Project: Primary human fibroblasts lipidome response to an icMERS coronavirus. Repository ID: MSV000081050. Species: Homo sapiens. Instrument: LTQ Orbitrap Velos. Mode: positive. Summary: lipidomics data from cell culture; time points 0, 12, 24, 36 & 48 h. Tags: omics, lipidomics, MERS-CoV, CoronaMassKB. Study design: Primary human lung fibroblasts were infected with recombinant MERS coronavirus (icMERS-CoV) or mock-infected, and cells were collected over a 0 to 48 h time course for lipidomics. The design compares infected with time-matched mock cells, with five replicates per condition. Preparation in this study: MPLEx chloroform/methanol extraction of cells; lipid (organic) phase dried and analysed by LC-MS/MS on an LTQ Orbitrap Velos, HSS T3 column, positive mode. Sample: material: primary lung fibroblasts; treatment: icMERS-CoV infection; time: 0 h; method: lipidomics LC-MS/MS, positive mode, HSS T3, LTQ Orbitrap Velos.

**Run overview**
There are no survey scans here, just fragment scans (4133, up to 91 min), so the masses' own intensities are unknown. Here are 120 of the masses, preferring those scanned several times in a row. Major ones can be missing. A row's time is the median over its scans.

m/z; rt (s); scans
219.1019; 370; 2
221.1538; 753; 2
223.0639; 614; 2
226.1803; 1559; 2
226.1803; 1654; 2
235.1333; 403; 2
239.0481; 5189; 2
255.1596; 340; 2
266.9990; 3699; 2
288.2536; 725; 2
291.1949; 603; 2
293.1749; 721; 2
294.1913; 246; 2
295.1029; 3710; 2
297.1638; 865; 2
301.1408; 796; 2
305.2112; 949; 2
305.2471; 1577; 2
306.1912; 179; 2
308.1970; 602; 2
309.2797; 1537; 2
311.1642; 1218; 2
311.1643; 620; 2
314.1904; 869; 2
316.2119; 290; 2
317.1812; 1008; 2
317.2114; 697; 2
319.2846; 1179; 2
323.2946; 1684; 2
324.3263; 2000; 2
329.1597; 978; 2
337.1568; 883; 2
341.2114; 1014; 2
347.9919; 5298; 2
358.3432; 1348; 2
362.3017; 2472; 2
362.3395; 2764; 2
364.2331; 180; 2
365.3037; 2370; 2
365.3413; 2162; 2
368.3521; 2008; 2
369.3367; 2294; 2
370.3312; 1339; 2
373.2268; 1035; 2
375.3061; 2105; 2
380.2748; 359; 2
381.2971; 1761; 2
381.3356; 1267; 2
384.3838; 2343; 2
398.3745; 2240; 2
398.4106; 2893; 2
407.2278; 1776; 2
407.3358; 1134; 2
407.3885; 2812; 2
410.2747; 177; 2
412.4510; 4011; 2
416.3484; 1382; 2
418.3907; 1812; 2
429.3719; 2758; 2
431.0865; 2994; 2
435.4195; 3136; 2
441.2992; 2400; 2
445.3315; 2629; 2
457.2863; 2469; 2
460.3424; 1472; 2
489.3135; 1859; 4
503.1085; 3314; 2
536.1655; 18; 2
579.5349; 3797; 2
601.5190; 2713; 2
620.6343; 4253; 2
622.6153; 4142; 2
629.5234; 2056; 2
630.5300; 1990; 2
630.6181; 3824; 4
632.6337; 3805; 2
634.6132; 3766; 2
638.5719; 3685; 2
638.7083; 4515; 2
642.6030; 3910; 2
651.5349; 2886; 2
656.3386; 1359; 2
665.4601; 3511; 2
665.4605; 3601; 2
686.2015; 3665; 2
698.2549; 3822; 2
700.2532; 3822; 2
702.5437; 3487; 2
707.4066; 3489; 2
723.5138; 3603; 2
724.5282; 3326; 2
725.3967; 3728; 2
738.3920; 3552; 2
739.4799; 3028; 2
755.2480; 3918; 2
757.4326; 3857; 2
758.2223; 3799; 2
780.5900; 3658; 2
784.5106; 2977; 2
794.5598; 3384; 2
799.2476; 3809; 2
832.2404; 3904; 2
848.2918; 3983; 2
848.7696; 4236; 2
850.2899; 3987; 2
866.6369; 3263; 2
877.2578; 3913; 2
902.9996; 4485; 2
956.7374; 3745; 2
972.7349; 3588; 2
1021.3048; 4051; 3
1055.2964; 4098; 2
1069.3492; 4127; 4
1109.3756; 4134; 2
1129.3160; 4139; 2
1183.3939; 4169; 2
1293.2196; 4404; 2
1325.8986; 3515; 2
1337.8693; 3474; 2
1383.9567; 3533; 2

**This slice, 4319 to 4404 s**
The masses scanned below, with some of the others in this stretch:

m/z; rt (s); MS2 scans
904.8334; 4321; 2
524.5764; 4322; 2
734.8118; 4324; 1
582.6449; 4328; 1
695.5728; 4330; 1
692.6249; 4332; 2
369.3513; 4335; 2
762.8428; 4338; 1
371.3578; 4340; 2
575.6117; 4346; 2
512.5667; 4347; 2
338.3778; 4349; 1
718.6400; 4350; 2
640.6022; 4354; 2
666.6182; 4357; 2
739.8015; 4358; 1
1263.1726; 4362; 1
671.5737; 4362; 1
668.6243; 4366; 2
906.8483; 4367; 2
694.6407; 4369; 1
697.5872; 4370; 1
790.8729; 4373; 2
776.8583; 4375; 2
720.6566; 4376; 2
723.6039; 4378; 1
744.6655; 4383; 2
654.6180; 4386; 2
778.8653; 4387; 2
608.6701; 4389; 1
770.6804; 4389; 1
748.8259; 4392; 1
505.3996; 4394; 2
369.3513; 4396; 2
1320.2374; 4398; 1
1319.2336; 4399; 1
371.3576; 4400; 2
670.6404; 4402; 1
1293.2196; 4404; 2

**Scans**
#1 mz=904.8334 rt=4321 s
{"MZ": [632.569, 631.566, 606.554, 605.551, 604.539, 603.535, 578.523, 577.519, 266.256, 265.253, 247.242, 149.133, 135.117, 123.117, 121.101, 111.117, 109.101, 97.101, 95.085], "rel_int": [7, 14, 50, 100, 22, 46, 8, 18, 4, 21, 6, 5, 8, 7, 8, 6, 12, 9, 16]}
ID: [M+NH4]+ of TG 54:2, C57H106O6 (rule-based lipid annotation).
Peaks: 95.085 C7H11+; 97.101 C7H13+; 109.101 C8H13+; 111.117 C8H15+; 121.101 C9H13+; 123.117 C9H15+; 135.117 C10H15+; 149.133 C11H17+; 247.242 C18H31+; 265.253 C18H33O+; 577.519 C37H69O4+; 603.535 C39H71O4+; 605.551 C39H73O4+; 631.566 C41H75O4+

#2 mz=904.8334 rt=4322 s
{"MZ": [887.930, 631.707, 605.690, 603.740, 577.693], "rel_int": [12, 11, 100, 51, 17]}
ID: Ion formula probably C57H110NO6+.

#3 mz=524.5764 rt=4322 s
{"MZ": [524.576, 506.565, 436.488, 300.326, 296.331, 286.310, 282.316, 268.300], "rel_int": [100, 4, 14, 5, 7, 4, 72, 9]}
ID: Ion C35H74NO+, likely [M]+ of C35H74NO; structure open. Estimated probability 0.76.
Peaks: 268.300 C18H38N+; 282.316 C19H40N+; 286.310 C18H40NO+; 296.331 C20H42N+; 300.326 C19H42NO+; 436.488 C30H62N+ loss of C5H12O; 506.565 C35H72N+ loss of H2O; 524.576 precursor

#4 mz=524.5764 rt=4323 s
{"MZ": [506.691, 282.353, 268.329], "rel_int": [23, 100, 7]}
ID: Ion formula probably C35H74NO+. Some main peaks are unassigned, so the spectrum may be mixed.

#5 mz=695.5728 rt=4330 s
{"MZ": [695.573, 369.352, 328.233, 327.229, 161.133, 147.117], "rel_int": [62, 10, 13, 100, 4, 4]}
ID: Likely the lipid CE 20:4 (C47H76O2, [M+Na]+). Estimated probability 0.80.
Peaks: 147.117 C11H15+; 161.133 C12H17+; 327.229 C20H32NaO2+; 369.352 C27H45+; 695.573 precursor

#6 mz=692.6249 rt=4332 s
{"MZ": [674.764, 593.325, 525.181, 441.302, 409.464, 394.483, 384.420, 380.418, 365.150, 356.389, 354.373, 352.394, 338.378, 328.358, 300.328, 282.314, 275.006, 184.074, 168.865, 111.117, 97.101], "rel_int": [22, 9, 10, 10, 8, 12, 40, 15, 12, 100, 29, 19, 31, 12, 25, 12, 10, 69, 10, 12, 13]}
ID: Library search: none. Formula: undetermined. Fragments with one fitting formula: 111.117 C8H15+, 97.101 C7H13+.

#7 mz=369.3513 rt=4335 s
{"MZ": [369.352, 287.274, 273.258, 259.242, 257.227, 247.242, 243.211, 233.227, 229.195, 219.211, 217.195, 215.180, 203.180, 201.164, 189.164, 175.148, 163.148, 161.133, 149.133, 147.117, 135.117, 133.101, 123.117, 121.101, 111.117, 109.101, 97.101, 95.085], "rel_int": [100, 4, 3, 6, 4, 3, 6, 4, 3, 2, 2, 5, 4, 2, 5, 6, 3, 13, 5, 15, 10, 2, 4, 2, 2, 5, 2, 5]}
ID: The ion is C27H45+. Estimated probability 1.00. Likely class: Steroids and steroid derivatives.
Peaks: 95.085 C7H11+; 97.101 C7H13+; 109.101 C8H13+; 111.117 C8H15+; 121.101 C9H13+; 123.117 C9H15+; 133.101 C10H13+; 135.117 C10H15+; 147.117 C11H15+; 149.133 C11H17+; 161.133 C12H17+; 163.148 C12H19+; 175.148 C13H19+; 189.164 C14H21+; 201.164 C15H21+; 203.180 C15H23+; 215.180 C16H23+; 217.195 C16H25+; 219.211 C16H27+; 229.195 C17H25+; 233.227 C17H29+; 243.211 C18H27+; 247.242 C18H31+; 257.227 C19H29+; 259.242 C19H31+; 273.258 C20H33+ loss of C7H12; 287.274 C21H35+ loss of C6H10; 369.352 precursor

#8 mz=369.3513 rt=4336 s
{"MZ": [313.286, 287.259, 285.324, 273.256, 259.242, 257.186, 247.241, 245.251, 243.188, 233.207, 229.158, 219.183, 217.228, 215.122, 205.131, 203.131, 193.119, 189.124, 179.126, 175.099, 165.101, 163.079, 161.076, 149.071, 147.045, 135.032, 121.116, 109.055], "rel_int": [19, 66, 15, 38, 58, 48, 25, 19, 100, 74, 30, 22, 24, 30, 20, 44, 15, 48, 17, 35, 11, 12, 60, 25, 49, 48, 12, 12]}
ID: The ion is C27H45+. A better scan would help confirm this. Some main peaks are unassigned, so the spectrum may be mixed.

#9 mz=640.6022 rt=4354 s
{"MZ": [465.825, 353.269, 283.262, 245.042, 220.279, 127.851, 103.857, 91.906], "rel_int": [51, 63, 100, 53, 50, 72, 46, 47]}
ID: Ion formula probably C43H78NO2+. A better scan would help confirm this.

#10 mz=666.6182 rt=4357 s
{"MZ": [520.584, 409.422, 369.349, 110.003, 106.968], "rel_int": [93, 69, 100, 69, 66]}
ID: Ion formula probably C45H80NO2+.

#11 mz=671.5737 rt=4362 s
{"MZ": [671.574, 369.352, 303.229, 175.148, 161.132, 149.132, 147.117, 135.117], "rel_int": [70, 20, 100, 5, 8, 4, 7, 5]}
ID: Tentatively the lipid CE 18:2 (C45H76O2, [M+Na]+). Estimated probability 0.57.
Peaks: 135.117 C10H15+; 147.117 C11H15+; 149.132 C11H17+; 161.132 C12H17+; 175.148 C13H19+; 303.229 C18H32NaO2+; 369.352 C27H45+; 671.574 precursor

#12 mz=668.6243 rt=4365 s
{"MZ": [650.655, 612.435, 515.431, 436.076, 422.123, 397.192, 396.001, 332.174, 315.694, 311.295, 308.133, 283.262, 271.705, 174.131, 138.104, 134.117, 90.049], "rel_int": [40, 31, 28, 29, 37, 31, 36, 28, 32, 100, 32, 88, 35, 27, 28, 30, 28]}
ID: Ion formula probably C45H80NO2+. The selected precursor is its M+2 isotope peak.

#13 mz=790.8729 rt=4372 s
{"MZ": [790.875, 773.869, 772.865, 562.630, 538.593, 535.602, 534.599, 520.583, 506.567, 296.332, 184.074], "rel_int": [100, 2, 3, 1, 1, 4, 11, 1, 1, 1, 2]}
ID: [M+H]+ of C54H111NO; a weak lead is N,N-dioctadecyloctadecan-1-amine oxide, CCCCCCCCCCCCCCCCCC[N+]([O-])(CCCCCCCCCCCCCCCCCC)CCCCCCCCCCCCCCCCCC or something close to it. Estimated probability 0.60.
Peaks: 296.332 C20H42N+; 506.567 C35H72N+; 520.583 C36H74N+; 534.599 C37H76N+; 538.593 C36H76NO+; 562.630 C39H80N+; 772.865 C54H110N+ loss of H2O; 790.875 precursor

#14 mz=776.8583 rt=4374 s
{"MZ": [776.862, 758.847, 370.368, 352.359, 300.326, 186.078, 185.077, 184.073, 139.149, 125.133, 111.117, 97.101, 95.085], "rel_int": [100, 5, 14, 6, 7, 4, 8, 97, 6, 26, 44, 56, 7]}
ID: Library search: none. Formula: undetermined. Fragments with one fitting formula: 139.149 C10H19+, 125.133 C9H17+, 111.117 C8H15+, 97.101 C7H13+, 95.085 C7H11+.

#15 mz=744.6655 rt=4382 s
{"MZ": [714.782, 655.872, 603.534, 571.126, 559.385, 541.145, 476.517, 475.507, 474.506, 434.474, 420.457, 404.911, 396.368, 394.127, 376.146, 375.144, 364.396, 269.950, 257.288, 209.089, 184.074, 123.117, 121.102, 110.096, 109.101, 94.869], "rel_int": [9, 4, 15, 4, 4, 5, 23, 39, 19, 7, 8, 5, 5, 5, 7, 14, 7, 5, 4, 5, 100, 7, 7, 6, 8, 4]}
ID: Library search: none. Formula: undetermined. Fragments with one fitting formula: 123.117 C9H15+, 121.102 C9H13+, 110.096 C7H12N+, 109.101 C8H13+.

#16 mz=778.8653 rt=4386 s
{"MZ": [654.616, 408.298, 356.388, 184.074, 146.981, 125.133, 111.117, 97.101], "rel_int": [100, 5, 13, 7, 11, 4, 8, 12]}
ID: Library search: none. Formula: undetermined. Fragments with one fitting formula: 111.117 C8H15+, 97.101 C7H13+.

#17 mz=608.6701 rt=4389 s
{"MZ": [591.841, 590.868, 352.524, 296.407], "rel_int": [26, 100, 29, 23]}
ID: Likely inorganic or metal-containing ion. A better scan would help confirm this. Estimated probability 0.78.

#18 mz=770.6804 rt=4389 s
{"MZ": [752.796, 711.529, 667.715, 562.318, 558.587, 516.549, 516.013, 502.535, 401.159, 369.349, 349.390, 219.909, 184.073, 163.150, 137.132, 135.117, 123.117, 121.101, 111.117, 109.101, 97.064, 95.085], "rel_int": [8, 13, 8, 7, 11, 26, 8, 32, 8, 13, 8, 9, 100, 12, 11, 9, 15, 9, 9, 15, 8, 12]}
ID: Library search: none. Formula: undetermined. Fragments with one fitting formula: 137.132 C10H17+, 135.117 C10H15+, 123.117 C9H15+, 121.101 C9H13+, 111.117 C8H15+, 109.101 C8H13+, 95.085 C7H11+.

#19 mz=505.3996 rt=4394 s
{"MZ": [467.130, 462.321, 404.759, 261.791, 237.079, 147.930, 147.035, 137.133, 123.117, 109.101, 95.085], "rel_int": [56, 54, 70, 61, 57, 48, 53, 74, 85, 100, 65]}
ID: Ion formula probably C30H53N2O4+.

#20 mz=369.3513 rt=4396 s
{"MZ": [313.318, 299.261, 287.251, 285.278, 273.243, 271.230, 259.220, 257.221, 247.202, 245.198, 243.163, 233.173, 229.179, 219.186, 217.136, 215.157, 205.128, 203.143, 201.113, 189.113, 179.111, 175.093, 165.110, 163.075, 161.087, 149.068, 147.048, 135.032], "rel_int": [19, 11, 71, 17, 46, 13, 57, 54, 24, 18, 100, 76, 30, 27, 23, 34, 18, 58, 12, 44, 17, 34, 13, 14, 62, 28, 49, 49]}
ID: The ion is C27H45+. A better scan would help confirm this. Some main peaks are unassigned, so the spectrum may be mixed.

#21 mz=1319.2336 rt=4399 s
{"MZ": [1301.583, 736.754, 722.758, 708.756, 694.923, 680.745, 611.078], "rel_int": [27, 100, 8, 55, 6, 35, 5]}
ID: Ion formula probably C90H160NO4+. This ion alone may not settle the call. Some main peaks are unassigned, so the spectrum may be mixed.

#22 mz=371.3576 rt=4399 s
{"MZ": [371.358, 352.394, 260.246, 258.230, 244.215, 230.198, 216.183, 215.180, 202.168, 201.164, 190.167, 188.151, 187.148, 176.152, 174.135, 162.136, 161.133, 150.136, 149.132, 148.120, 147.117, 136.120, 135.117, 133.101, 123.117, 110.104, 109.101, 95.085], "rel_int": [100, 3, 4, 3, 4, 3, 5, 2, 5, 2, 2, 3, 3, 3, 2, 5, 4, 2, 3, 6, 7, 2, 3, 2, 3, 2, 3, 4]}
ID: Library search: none. Formula: undetermined. Fragments with one fitting formula: 161.133 C12H17+, 149.132 C11H17+, 147.117 C11H15+, 135.117 C10H15+, 133.101 C10H13+, 123.117 C9H15+, 109.101 C8H13+, 95.085 C7H11+.

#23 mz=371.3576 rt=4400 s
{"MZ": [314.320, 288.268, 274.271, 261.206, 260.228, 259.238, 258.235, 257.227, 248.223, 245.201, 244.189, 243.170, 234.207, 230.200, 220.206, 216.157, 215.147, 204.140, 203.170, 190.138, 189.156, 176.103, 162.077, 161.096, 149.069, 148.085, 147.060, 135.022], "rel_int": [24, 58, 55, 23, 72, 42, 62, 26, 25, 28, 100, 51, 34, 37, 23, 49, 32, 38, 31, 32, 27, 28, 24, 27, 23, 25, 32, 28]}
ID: Ion formula probably C27H45+. The selected precursor is its M+2 isotope peak.

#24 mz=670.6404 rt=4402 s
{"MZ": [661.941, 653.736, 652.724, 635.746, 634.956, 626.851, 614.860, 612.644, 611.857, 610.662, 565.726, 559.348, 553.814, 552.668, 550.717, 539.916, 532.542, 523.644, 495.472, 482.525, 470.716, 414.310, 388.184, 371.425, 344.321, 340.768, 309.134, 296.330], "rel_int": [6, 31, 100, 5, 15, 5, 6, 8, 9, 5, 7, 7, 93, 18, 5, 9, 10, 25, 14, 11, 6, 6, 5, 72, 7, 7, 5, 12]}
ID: Likely inorganic or metal-containing ion. Estimated probability 0.65.

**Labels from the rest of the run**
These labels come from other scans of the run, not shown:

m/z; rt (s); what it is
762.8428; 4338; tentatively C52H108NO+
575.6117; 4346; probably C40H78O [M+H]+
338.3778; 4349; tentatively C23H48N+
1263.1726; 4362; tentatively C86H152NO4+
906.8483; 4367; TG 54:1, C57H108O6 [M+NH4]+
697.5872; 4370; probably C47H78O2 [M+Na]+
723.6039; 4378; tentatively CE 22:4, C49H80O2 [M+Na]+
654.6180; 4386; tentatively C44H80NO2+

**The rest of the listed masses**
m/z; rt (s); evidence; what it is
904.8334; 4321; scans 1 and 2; TG 54:2, C57H106O6 [M+NH4]+
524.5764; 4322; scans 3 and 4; probably C35H74NO [M]+
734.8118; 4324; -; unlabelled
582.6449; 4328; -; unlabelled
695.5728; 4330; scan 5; likely CE 20:4, C47H76O2 [M+Na]+
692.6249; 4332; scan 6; unlabelled
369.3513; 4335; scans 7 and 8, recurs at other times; C27H45+ (perhaps background, or a peak's tail)
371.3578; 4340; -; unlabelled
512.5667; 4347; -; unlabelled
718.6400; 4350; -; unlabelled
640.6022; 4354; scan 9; tentatively C43H78NO2+
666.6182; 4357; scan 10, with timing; probably [M+NH4]+ of the molecule that gives 671.5737 (tentatively CE 18:2)
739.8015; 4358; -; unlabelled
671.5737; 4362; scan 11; tentatively CE 18:2, C45H76O2 [M+Na]+
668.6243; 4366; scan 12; perhaps an isotope peak of C45H80NO2+
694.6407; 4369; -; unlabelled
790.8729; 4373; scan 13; tentatively N,N-dioctadecyloctadecan-1-amine oxide or an isomer, C54H111NO [M+H]+, usually a lab contaminant
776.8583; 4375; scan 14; unlabelled
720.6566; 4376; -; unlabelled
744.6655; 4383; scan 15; unlabelled
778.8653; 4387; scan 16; unlabelled
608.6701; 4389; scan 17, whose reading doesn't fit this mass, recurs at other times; unlabelled (perhaps background, or a peak's tail)
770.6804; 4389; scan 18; unlabelled
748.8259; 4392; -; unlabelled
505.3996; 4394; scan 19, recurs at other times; tentatively C30H53N2O4+ (perhaps background, or a peak's tail)
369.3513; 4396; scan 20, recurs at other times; probably C27H45+ (the spectrum may be mixed) (perhaps background, or a peak's tail)
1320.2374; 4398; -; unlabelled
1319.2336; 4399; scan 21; tentatively C90H160NO4+ (the spectrum may be mixed)
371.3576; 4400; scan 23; perhaps an isotope peak of C27H45+
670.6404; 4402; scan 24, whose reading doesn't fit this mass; unlabelled
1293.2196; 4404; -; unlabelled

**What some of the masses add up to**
- At 4362 s, 2 masses probably come from one molecule, tentatively CE 18:2 (C45H76O2): 671.5737 [M+Na]+ and 666.6182 [M+NH4]+.